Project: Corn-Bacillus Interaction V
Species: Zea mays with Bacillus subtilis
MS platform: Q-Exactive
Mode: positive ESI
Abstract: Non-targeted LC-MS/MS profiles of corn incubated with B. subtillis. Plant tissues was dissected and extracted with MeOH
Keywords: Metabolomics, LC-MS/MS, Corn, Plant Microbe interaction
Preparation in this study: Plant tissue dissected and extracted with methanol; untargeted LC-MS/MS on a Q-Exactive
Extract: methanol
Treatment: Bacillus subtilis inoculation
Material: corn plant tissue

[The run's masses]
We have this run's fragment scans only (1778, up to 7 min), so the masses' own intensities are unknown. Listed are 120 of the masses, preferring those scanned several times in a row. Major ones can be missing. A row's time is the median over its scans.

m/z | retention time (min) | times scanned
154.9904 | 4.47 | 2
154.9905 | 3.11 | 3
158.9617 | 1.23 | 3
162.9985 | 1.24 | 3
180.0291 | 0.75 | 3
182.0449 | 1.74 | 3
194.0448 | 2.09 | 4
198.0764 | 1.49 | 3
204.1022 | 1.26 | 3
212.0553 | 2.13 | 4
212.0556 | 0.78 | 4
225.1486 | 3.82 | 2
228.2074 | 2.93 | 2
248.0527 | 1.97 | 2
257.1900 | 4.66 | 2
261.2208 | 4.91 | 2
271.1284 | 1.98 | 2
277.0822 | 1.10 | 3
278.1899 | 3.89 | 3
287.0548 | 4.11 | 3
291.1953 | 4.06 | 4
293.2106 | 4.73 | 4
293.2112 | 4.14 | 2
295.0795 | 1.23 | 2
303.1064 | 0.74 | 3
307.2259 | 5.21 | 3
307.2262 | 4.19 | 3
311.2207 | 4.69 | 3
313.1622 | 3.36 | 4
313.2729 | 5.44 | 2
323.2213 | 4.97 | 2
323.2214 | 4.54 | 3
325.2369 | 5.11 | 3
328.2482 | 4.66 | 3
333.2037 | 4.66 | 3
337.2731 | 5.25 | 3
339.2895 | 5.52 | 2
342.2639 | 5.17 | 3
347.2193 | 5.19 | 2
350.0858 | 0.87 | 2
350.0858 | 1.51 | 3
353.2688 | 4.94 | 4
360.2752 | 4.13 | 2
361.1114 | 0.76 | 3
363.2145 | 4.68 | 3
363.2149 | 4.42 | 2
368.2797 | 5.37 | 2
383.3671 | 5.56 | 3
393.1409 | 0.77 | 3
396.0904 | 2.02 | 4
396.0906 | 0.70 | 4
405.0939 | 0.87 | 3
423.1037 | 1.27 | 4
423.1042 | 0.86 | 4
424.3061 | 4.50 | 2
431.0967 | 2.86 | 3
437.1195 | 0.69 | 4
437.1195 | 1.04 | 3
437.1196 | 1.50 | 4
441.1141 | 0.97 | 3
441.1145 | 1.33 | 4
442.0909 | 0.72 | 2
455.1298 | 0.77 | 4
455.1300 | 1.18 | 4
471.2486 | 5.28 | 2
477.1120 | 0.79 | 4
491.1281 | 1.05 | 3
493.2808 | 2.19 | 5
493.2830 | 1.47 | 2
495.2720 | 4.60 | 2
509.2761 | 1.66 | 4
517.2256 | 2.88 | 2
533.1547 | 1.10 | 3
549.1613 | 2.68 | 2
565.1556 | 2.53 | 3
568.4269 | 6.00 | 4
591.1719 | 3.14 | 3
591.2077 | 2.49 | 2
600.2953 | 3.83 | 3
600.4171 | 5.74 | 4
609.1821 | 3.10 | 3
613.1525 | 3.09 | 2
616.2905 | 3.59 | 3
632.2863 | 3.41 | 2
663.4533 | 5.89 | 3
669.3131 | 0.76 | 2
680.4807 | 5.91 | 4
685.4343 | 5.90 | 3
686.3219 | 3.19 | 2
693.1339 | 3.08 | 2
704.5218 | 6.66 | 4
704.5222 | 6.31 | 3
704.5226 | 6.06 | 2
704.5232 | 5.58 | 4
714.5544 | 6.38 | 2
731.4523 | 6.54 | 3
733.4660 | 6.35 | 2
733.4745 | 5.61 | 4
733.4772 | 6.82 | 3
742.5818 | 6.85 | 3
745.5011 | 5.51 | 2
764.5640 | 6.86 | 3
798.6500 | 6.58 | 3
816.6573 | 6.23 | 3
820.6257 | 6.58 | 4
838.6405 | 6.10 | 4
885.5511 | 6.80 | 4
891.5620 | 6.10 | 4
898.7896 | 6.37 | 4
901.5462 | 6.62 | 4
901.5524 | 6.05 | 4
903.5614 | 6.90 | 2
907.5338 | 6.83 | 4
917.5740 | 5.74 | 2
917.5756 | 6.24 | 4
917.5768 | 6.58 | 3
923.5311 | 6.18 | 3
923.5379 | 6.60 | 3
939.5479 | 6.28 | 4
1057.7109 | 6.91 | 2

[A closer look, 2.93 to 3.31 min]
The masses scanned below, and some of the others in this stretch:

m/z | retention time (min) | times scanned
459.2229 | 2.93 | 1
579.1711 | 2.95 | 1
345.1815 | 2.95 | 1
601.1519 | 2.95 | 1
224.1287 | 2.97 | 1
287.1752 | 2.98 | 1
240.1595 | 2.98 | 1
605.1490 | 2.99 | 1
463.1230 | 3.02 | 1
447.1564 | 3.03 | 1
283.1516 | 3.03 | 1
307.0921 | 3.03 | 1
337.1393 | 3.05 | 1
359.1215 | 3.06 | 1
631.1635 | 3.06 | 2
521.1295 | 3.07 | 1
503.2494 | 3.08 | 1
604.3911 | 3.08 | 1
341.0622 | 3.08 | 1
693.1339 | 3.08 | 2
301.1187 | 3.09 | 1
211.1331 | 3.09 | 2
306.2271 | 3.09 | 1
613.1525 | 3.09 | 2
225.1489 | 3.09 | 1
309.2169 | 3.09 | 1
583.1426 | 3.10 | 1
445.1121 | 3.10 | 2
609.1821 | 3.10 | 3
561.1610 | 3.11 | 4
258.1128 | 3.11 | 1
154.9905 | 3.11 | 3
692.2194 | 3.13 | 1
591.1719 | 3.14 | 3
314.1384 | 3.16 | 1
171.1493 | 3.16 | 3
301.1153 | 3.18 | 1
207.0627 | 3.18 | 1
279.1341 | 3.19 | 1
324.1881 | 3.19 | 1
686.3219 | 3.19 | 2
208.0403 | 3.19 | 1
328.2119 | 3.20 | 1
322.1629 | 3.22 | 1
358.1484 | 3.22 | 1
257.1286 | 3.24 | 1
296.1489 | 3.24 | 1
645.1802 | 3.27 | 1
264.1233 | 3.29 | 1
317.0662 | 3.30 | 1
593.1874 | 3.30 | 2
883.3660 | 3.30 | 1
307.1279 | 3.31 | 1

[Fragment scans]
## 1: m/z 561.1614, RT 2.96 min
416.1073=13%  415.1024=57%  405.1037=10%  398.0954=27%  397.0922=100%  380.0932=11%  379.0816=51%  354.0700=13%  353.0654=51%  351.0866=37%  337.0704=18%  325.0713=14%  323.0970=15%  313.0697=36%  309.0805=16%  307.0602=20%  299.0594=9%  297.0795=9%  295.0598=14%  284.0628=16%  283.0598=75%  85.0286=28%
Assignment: [M+H]+ of C27H28O13: cassiaoccidentalin A, CC1OC(c2c(O)cc3oc(-c4ccc(O)cc4)cc(=O)c3c2O)C(OC2OC(C)C(O)C(O)C2O)C(=O)C1O, or an isomer much like it. Likely class: Flavonoids.
Assigned peaks:
- m/z 85.0286 C4H5O2+
- m/z 283.0598 C16H11O5+
- m/z 295.0598 C17H11O5+
- m/z 299.0594 C9H15O11+
- m/z 307.0602 C18H11O5+
- m/z 309.0805 C11H17O10+
- m/z 313.0697 C17H13O6+
- m/z 323.0970 C12H19O10+
- m/z 325.0713 C18H13O6+
- m/z 337.0704 C19H13O6+
- m/z 351.0866 C20H15O6+
- m/z 353.0654 C19H13O7+
- m/z 379.0816 C21H15O7+ loss of C6H14O6
- m/z 380.0932 C14H20O12+•
- m/z 397.0922 C21H17O8+ loss of C6H12O5
- m/z 405.1037 C16H21O12+ loss of C11H8O
- m/z 415.1024 C21H19O9+ loss of C6H10O4
Chance of each structure for C27H28O13 [M+H]+:
- cassiaoccidentalin A, CC1OC(c2c(O)cc3oc(-c4ccc(O)cc4)cc(=O)c3c2O)C(OC2OC(C)C(O)C(O)C2O)C(=O)C1O (0.17)
- CC1OC(c2c(O)cc(O)c3c(=O)cc(-c4ccc(O)cc4)oc23)C(OC2OC(C)C(O)C(O)C2O)C(=O)C1O (0.04)
- none of these (0.79)

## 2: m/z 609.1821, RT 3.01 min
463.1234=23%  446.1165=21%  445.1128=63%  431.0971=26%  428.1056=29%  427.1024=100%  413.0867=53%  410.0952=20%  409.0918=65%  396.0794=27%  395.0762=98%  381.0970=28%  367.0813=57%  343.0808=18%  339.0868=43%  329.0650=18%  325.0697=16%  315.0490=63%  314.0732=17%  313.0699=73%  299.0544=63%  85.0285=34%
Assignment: C28H33O15+; most likely C28H32O15 as [M+H]+. No structure assigned.
Assigned peaks:
- m/z 85.0285 C4H5O2+
- m/z 299.0544 C16H11O6+
- m/z 313.0699 C17H13O6+
- m/z 315.0490 C16H11O7+
- m/z 325.0697 C18H13O6+
- m/z 329.0650 C17H13O7+
- m/z 339.0868 C19H15O6+
- m/z 343.0808 C18H15O7+
- m/z 367.0813 C20H15O7+
- m/z 381.0970 C21H17O7+
- m/z 413.0867 C21H17O9+ loss of C7H16O6
- m/z 427.1024 C22H19O9+ loss of C6H14O6
- m/z 431.0971 C21H19O10+ loss of C7H14O5
- m/z 445.1128 C22H21O10+ loss of C6H12O5
- m/z 463.1234 C22H23O11+ loss of C6H10O4

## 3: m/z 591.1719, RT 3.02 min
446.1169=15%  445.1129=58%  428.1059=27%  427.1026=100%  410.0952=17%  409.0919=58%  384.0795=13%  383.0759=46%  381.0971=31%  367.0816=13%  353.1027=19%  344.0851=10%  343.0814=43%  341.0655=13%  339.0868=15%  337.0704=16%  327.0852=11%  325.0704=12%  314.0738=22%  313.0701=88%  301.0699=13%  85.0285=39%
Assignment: Elutes with scan 2, and together they fit one molecule, C28H32O15, as [M+H]+ there and [M+H-H2O]+ here. The ion is then C28H31O14+.
Assigned peaks:
- m/z 85.0285 C4H5O2+
- m/z 301.0699 C16H13O6+
- m/z 313.0701 C17H13O6+
- m/z 325.0704 C18H13O6+
- m/z 327.0852 C18H15O6+
- m/z 337.0704 C19H13O6+
- m/z 339.0868 C19H15O6+
- m/z 341.0655 C18H13O7+
- m/z 343.0814 C18H15O7+
- m/z 353.1027 C20H17O6+
- m/z 367.0816 C20H15O7+
- m/z 381.0971 C21H17O7+
- m/z 383.0759 C20H15O8+
- m/z 409.0919 C22H17O8+ loss of C6H14O6
- m/z 427.1026 C22H19O9+ loss of C6H12O5
- m/z 445.1129 C22H21O10+ loss of C6H10O4

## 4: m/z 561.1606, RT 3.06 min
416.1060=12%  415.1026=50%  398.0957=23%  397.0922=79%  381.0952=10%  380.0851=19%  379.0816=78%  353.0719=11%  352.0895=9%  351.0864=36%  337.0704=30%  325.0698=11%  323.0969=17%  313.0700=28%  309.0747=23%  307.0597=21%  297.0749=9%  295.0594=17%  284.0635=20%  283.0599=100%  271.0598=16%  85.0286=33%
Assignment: [M+H]+ of C27H28O13: cassiaoccidentalin A, CC1OC(c2c(O)cc3oc(-c4ccc(O)cc4)cc(=O)c3c2O)C(OC2OC(C)C(O)C(O)C2O)C(=O)C1O, or an isomer much like it. Likely class: Flavonoids.
Assigned peaks:
- m/z 85.0286 C4H5O2+
- m/z 271.0598 C15H11O5+
- m/z 283.0599 C16H11O5+
- m/z 295.0594 C17H11O5+
- m/z 297.0749 C17H13O5+
- m/z 307.0597 C18H11O5+
- m/z 309.0747 C18H13O5+
- m/z 313.0700 C17H13O6+
- m/z 323.0969 C12H19O10+
- m/z 325.0698 C18H13O6+
- m/z 337.0704 C19H13O6+
- m/z 351.0864 C20H15O6+
- m/z 353.0719 C12H17O12+
- m/z 379.0816 C21H15O7+ loss of C6H14O6
- m/z 381.0952 C21H17O7+ loss of C6H12O6
- m/z 397.0922 C21H17O8+ loss of C6H12O5
- m/z 415.1026 C21H19O9+ loss of C6H10O4
Chance of each structure for C27H28O13 [M+H]+:
- cassiaoccidentalin A, CC1OC(c2c(O)cc3oc(-c4ccc(O)cc4)cc(=O)c3c2O)C(OC2OC(C)C(O)C(O)C2O)C(=O)C1O (0.17)
- CC1OC(c2c(O)cc(O)c3c(=O)cc(-c4ccc(O)cc4)oc23)C(OC2OC(C)C(O)C(O)C2O)C(=O)C1O (0.04)
- none of these (0.79)

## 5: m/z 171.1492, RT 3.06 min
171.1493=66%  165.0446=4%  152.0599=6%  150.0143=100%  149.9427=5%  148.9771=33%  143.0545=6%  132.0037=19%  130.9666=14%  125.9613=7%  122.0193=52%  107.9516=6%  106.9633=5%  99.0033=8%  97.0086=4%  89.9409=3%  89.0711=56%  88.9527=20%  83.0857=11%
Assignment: Ion formula probably C9H19N2O+. The call may need more than this one scan. Some main peaks are unassigned, so the spectrum may be mixed.

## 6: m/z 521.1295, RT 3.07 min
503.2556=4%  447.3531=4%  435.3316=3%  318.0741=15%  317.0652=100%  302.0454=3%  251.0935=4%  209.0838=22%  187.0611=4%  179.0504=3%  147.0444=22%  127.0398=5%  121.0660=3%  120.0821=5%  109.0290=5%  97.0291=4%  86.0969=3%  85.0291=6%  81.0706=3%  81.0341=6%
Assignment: Composition C24H25O13+; not identified further. Likely class: Flavonoids.
Assigned peaks:
- m/z 81.0341 C5H5O+
- m/z 85.0291 C4H5O2+
- m/z 109.0290 C6H5O2+
- m/z 127.0398 C6H7O3+
- m/z 147.0444 C9H7O2+
- m/z 187.0611 C8H11O5+
- m/z 317.0652 C16H13O7+
- m/z 318.0741 C16H14O7+•

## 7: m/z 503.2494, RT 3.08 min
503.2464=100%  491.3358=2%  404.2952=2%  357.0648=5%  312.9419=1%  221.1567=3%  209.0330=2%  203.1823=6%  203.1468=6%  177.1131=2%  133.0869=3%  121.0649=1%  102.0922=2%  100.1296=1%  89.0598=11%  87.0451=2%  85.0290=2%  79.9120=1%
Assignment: Small ions: 133.0869 C6H13O3+, 102.0922 C5H12NO+, 89.0598 C4H9O2+, 87.0451 C4H7O2+, 85.0290 C4H5O2+.

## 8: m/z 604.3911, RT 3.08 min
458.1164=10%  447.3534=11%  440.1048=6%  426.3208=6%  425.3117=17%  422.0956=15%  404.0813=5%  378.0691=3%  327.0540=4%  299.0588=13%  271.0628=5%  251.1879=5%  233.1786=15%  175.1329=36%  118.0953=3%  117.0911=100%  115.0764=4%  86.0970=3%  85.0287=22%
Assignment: C27H58NO13+; most likely C27H54O13 as [M+NH4]+. No structure assigned.
Assigned peaks:
- m/z 85.0287 C4H5O2+
- m/z 115.0764 C6H11O2+
- m/z 117.0911 C6H13O2+
- m/z 175.1329 C9H19O3+
- m/z 233.1786 C15H23NO+•
- m/z 425.3117 C21H45O8+ loss of C6H13NO5
- m/z 426.3208 C24H44NO5+
Chance of each structure for C27H54O13 [M+NH4]+:
- CC(O)COC(C)COC(C)COC(C)COC(C)COC(C)COC(C)COC1OC(CO)C(O)C(O)C1O (in silico) (0.14)
- CC(CO)OCC(C)OCC(C)OCC(C)OCC(C)OCC(C)OCC(C)OC1OC(CO)C(O)C(O)C1O (in silico) (0.04)
- none of these (0.82)

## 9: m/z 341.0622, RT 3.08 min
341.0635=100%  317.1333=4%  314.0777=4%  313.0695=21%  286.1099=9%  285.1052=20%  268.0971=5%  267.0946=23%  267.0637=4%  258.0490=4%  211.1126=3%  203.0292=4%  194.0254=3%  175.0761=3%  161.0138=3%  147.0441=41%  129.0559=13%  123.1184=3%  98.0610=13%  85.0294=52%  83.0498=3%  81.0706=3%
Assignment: Small ions: 98.0610 C5H8NO+, 85.0294 C4H5O2+, 83.0498 C5H7O+, 81.0706 C6H9+.

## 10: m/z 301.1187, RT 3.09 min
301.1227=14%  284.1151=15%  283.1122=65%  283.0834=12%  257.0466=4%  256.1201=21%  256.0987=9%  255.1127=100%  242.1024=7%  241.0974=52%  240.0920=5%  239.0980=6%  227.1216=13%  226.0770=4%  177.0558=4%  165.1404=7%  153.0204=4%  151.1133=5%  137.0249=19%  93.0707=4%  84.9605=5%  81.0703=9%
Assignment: C16H17N2O4+; most likely C16H16N2O4 as [M+H]+. No structure assigned. This scan alone may not settle the call.
Assigned peaks:
- m/z 81.0703 C6H9+
- m/z 93.0707 C7H9+
- m/z 241.0974 C14H13N2O2+ loss of C2H4O2
- m/z 255.1127 C15H15N2O2+ loss of CH2O2
- m/z 256.1201 C15H16N2O2+•
- m/z 283.0834 C16H13NO4+•

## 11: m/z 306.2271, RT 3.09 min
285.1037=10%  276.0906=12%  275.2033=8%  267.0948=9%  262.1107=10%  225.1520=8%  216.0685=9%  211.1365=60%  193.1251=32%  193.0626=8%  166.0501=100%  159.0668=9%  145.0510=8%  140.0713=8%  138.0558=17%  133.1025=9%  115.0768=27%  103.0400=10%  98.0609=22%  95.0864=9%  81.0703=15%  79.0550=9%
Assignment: Small ions: 103.0400 C4H7O3+, 98.0609 C5H8NO+, 95.0864 C7H11+, 81.0703 C6H9+, 79.0550 C6H7+.

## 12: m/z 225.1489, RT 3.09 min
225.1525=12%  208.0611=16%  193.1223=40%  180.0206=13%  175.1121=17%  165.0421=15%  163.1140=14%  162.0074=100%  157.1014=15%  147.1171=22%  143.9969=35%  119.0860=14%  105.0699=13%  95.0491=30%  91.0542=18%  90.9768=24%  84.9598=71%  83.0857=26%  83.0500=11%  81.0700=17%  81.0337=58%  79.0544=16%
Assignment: C13H21O3+; most likely C13H20O3 as [M+H]+. No structure assigned.
Assigned peaks:
- m/z 79.0544 C6H7+ loss of C7H14O3
- m/z 81.0337 C5H5O+ loss of C8H16O2
- m/z 81.0700 C6H9+ loss of C7H12O3
- m/z 83.0500 C5H7O+ loss of C8H14O2
- m/z 83.0857 C6H11+ loss of C7H10O3
- m/z 91.0542 C7H7+ loss of C6H14O3
- m/z 95.0491 C6H7O+ loss of C7H14O2
- m/z 105.0699 C8H9+ loss of C5H12O3
- m/z 119.0860 C9H11+ loss of C4H10O3
- m/z 147.1171 C11H15+ loss of C2H6O3
- m/z 157.1014 C12H13+
- m/z 175.1121 C12H15O+
- m/z 193.1223 C12H17O2+ loss of CH4O
Chance of each structure for C13H20O3 [M+H]+:
- methyl 8-(furan-2-yl)octanoate, COC(=O)CCCCCCCc1ccco1 (0.38)
- none of these (0.62)

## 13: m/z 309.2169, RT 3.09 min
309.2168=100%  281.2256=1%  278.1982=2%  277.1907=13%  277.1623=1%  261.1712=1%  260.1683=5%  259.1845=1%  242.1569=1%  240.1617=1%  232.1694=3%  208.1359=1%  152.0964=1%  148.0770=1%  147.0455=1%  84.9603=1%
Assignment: Ion formula probably C17H29N2O3+. This scan alone may not settle the call.
Assigned peaks:
- m/z 232.1694 C15H22NO+ loss of C2H7NO2
- m/z 277.1907 C16H25N2O2+ loss of CH4O
- m/z 278.1982 C16H26N2O2+•
- m/z 309.2168 C17H29N2O3+ precursor

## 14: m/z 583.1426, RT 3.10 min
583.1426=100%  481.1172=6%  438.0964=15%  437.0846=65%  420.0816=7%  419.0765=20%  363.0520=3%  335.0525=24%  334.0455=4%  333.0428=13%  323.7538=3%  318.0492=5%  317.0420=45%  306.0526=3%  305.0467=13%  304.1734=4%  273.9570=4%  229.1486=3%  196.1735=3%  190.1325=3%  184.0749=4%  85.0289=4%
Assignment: Appears at about the same time as scan 1, and together they fit one molecule, C27H28O13, as [M+H]+ there and [M+Na]+ here. Without that clue: [M+Na]+ of C27H28O13; probably Apimaysin, CC1OC(c2c(O)cc3oc(-c4ccc(O)cc4)cc(=O)c3c2O)C(OC2OC(C)C(O)C(O)C2O)C(O)C1=O or a near isomer.
Assigned peaks:
- m/z 85.0289 C4H5O2+
- m/z 305.0467 C9H14NaO10+
- m/z 317.0420 C17H10NaO5+
- m/z 333.0428 C10H14NaO11+
- m/z 335.0525 C17H12NaO6+
- m/z 437.0846 C21H18NaO9+ loss of C6H10O4
- m/z 438.0964 C23H18O9+•
- m/z 583.1426 C27H28NaO13+ precursor
Chance of each structure for C27H28O13 [M+Na]+:
- Apimaysin, CC1OC(c2c(O)cc3oc(-c4ccc(O)cc4)cc(=O)c3c2O)C(OC2OC(C)C(O)C(O)C2O)C(O)C1=O (0.35)
- CC1OC(c2c(O)cc(O)c3c(=O)cc(-c4ccc(O)cc4)oc23)C(OC2OC(C)C(O)C(O)C2O)C(O)C1=O (in silico) (0.04)
- none of these (0.61)

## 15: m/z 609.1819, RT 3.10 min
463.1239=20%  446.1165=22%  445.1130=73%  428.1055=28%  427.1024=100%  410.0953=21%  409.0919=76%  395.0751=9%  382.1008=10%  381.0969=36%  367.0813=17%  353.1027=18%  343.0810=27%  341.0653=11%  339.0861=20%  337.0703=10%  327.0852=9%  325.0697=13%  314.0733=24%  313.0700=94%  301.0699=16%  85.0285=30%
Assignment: C28H33O15+; most likely C28H32O15 as [M+H]+. No structure assigned.
Assigned peaks:
- m/z 85.0285 C4H5O2+
- m/z 301.0699 C16H13O6+
- m/z 313.0700 C17H13O6+
- m/z 325.0697 C18H13O6+
- m/z 327.0852 C18H15O6+
- m/z 337.0703 C19H13O6+
- m/z 339.0861 C19H15O6+
- m/z 341.0653 C18H13O7+
- m/z 343.0810 C18H15O7+
- m/z 353.1027 C20H17O6+
- m/z 367.0813 C20H15O7+
- m/z 381.0969 C21H17O7+
- m/z 427.1024 C22H19O9+ loss of C6H14O6
- m/z 445.1130 C22H21O10+ loss of C6H12O5
- m/z 463.1239 C22H23O11+ loss of C6H10O4

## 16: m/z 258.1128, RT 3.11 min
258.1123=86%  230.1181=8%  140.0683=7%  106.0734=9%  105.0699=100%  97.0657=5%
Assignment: Ion formula probably C15H16NO3+. The call may need more than this one scan.
Assigned peaks:
- m/z 97.0657 C6H9O+ loss of C9H7NO2
- m/z 105.0699 C8H9+ loss of C7H7NO3
- m/z 230.1181 C14H16NO2+ loss of CO
- m/z 258.1123 C15H16NO3+ precursor

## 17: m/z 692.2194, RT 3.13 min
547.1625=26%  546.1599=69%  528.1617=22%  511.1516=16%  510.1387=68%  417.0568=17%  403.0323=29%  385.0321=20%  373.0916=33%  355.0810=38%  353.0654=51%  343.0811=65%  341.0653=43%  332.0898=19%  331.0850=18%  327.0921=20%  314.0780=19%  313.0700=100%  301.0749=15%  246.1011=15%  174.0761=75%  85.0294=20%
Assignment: C32H38NO16+; most likely C32H37NO16 as [M+H]+. No structure assigned.
Assigned peaks:
- m/z 85.0294 C4H5O2+
- m/z 174.0761 C7H12NO4+
- m/z 301.0749 C9H17O11+
- m/z 313.0700 C17H13O6+
- m/z 314.0780 C17H14O6+•
- m/z 327.0921 C11H19O11+
- m/z 331.0850 C10H19O12+
- m/z 341.0653 C18H13O7+
- m/z 343.0811 C18H15O7+
- m/z 353.0654 C19H13O7+
- m/z 355.0810 C19H15O7+
- m/z 373.0916 C19H17O8+
- m/z 510.1387 C26H24NO10+ loss of C6H14O6
- m/z 511.1516 C19H29NO15+•
- m/z 528.1617 C27H28O11+•
- m/z 546.1599 C26H28NO12+ loss of C6H10O4

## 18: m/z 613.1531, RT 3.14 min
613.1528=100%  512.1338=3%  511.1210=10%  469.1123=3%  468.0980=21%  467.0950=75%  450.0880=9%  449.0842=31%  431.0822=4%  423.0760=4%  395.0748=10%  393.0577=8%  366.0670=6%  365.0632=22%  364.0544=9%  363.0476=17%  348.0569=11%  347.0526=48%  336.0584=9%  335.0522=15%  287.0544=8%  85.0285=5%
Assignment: C28H30NaO14+; most likely C28H30O14 as [M+Na]+. No structure assigned.
Assigned peaks:
- m/z 85.0285 C4H5O2+
- m/z 335.0522 C17H12NaO6+
- m/z 347.0526 C18H12NaO6+
- m/z 363.0476 C18H12NaO7+
- m/z 364.0544 C18H13NaO7+•
- m/z 365.0632 C18H14NaO7+
- m/z 393.0577 C19H14NaO8+
- m/z 449.0842 C22H18NaO9+ loss of C6H12O5
- m/z 467.0950 C22H20NaO10+ loss of C6H10O4
- m/z 613.1528 C28H30NaO14+ precursor

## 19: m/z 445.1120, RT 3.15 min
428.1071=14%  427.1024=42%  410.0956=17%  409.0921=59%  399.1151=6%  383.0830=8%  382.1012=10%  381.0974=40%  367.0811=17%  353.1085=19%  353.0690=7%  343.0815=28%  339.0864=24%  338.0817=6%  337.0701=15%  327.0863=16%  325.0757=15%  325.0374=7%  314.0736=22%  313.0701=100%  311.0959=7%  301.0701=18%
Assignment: C22H21O10+; most likely C22H20O10 as [M+H]+. No structure assigned. Likely class: Flavonoids.
Assigned peaks:
- m/z 301.0701 C16H13O6+ loss of C6H8O4
- m/z 313.0701 C17H13O6+ loss of C5H8O4
- m/z 327.0863 C18H15O6+ loss of C4H6O4
- m/z 337.0701 C19H13O6+ loss of C3H8O4
- m/z 339.0864 C19H15O6+ loss of C3H6O4
- m/z 343.0815 C18H15O7+ loss of C4H6O3
- m/z 367.0811 C20H15O7+ loss of C2H6O3
- m/z 381.0974 C21H17O7+ loss of CH2O2 + H2O
- m/z 409.0921 C22H17O8+ loss of 2 H2O
- m/z 427.1024 C22H19O9+ loss of H2O

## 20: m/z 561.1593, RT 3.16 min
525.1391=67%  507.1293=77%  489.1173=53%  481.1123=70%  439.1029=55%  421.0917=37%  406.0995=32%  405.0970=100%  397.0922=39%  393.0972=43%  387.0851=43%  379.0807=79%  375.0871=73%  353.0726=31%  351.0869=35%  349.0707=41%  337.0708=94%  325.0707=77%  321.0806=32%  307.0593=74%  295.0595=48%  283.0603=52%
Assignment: Composition C27H29O13+; not identified further. Likely class: Flavonoids.
Assigned peaks:
- m/z 283.0603 C16H11O5+
- m/z 295.0595 C17H11O5+
- m/z 307.0593 C18H11O5+
- m/z 321.0806 C12H17O10+
- m/z 325.0707 C18H13O6+
- m/z 337.0708 C19H13O6+
- m/z 349.0707 C20H13O6+
- m/z 351.0869 C20H15O6+
- m/z 353.0726 C12H17O12+
- m/z 379.0807 C21H15O7+ loss of C6H14O6
- m/z 393.0972 C22H17O7+ loss of C5H12O6
- m/z 397.0922 C21H17O8+ loss of C6H12O5
- m/z 439.1029 C23H19O9+ loss of C4H10O4
- m/z 481.1123 C25H21O10+
- m/z 489.1173 C27H21O9+
- m/z 507.1293 C27H23O10+ loss of 3 H2O
- m/z 525.1391 C27H25O11+ loss of 2 H2O

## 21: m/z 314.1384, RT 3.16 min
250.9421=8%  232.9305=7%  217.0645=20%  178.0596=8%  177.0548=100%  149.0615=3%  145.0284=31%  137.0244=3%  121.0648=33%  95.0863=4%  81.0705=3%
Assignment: Composition C18H20NO4+; not identified further. Likely class: Phenols.
Assigned peaks:
- m/z 121.0648 C8H9O+ loss of C10H11NO3
- m/z 145.0284 C9H5O2+ loss of C9H15NO2
- m/z 177.0548 C10H9O3+ loss of C8H11NO
- m/z 217.0645 C16H9O+

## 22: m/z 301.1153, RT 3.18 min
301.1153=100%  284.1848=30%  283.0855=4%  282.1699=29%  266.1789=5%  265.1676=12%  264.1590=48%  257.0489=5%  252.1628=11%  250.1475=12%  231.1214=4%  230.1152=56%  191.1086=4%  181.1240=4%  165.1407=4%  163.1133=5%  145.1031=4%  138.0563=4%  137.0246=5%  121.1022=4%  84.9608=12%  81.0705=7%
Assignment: Small ions: 121.1022 C9H13+, 81.0705 C6H9+.

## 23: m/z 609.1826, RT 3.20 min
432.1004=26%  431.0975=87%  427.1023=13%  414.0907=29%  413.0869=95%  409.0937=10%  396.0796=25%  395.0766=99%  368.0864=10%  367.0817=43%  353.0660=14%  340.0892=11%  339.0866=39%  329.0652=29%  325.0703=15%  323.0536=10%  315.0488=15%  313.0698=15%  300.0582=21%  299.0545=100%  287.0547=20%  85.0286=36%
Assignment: C28H33O15+; most likely C28H32O15 as [M+H]+. No structure assigned.
Assigned peaks:
- m/z 85.0286 C4H5O2+
- m/z 287.0547 C15H11O6+
- m/z 299.0545 C16H11O6+
- m/z 313.0698 C17H13O6+
- m/z 315.0488 C16H11O7+
- m/z 323.0536 C18H11O6+
- m/z 325.0703 C18H13O6+
- m/z 329.0652 C17H13O7+
- m/z 339.0866 C19H15O6+
- m/z 353.0660 C19H13O7+
- m/z 367.0817 C20H15O7+
- m/z 413.0869 C21H17O9+ loss of C7H16O6
- m/z 427.1023 C22H19O9+ loss of C6H14O6
- m/z 431.0975 C21H19O10+ loss of C7H14O5

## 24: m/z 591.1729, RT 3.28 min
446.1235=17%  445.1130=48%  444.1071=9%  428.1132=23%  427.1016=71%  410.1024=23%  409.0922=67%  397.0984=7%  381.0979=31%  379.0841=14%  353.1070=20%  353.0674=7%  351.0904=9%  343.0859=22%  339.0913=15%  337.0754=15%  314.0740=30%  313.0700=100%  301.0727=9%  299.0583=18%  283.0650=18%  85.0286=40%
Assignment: This mass peaks at the same time as that of scan 2, and together they fit one molecule, C28H32O15, as [M+H]+ there and [M+H-H2O]+ here. That would make the ion C28H31O14+.
Assigned peaks:
- m/z 85.0286 C4H5O2+
- m/z 283.0650 C9H15O10+
- m/z 313.0700 C17H13O6+
- m/z 337.0754 C12H17O11+
- m/z 339.0913 C12H19O11+
- m/z 343.0859 C11H19O12+
- m/z 351.0904 C13H19O11+
- m/z 353.0674 C19H13O7+
- m/z 353.1070 C13H21O11+
- m/z 381.0979 C21H17O7+
- m/z 397.0984 C14H21O13+ loss of C14H10O
- m/z 409.0922 C22H17O8+ loss of C6H14O6
- m/z 427.1016 C22H19O9+ loss of C6H12O5
- m/z 445.1130 C22H21O10+ loss of C6H10O4
- m/z 446.1235 C22H22O10+•

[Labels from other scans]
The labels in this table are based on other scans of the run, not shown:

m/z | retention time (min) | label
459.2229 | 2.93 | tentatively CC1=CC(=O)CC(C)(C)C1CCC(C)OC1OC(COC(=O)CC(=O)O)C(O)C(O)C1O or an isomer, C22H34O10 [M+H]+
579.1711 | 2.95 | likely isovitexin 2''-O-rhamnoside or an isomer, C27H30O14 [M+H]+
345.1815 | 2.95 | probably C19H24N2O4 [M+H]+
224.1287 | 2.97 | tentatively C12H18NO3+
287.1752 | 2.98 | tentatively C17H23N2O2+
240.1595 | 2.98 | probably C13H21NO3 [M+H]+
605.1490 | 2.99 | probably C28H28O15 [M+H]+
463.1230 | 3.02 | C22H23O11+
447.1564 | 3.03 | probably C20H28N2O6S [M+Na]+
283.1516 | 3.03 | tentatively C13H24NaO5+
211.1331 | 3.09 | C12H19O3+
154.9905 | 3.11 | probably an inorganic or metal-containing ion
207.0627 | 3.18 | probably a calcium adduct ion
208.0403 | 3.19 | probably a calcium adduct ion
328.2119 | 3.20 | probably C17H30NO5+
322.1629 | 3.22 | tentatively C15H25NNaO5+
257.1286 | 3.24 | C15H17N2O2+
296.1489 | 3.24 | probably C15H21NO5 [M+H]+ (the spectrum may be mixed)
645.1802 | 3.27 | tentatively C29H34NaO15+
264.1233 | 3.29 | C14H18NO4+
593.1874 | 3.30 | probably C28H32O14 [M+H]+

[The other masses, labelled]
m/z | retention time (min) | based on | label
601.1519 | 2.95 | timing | probably [M+Na]+ of the molecule that gives 579.1711 (likely isovitexin 2''-O-rhamnoside or an isomer)
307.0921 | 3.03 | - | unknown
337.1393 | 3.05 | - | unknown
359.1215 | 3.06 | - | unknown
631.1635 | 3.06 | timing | probably [M+Na]+ of the molecule that gives 609.1821 (C28H32O15)
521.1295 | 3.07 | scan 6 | C24H25O13+
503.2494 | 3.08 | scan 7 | unknown
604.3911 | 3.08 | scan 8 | probably C27H54O13 [M+NH4]+
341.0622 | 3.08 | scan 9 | unknown
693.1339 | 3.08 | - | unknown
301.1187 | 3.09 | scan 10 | probably C16H16N2O4 [M+H]+
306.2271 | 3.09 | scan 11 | unknown
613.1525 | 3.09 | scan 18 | probably C28H30O14 [M+Na]+
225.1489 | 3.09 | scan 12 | probably C13H20O3 [M+H]+
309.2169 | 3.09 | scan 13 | tentatively C17H29N2O3+
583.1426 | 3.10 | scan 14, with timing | likely Apimaysin or an isomer, C27H28O13 [M+Na]+, though it may just be [M+Na]+ of the molecule that gives 561.1610 (cassiaoccidentalin A or an isomer)
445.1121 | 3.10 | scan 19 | probably C22H20O10 [M+H]+
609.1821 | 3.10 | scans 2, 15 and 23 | probably C28H32O15 [M+H]+
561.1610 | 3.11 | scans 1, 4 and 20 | cassiaoccidentalin A or an isomer, C27H28O13 [M+H]+
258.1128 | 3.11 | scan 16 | tentatively C15H16NO3+
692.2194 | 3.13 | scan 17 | probably C32H37NO16 [M+H]+
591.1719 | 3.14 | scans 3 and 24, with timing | probably [M+H-H2O]+ of the molecule that gives 609.1821 (C28H32O15)
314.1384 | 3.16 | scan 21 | C18H20NO4+
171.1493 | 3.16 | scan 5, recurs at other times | tentatively C9H19N2O+ (the spectrum may be mixed) (perhaps background, or a peak's tail)
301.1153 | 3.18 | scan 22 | unknown
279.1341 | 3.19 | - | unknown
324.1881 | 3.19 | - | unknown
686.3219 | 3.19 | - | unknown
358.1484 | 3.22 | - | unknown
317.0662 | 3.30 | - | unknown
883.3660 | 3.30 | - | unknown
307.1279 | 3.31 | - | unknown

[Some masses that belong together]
- At 2.95 min, 2 masses probably come from one molecule, likely isovitexin 2''-O-rhamnoside or an isomer (C27H30O14): 579.1711 [M+H]+ and 601.1519 [M+Na]+.
- At 3.10 min, 3 masses probably come from one molecule, C28H32O15: 609.1821 [M+H]+, 631.1635 [M+Na]+ and 591.1719 [M+H-H2O]+.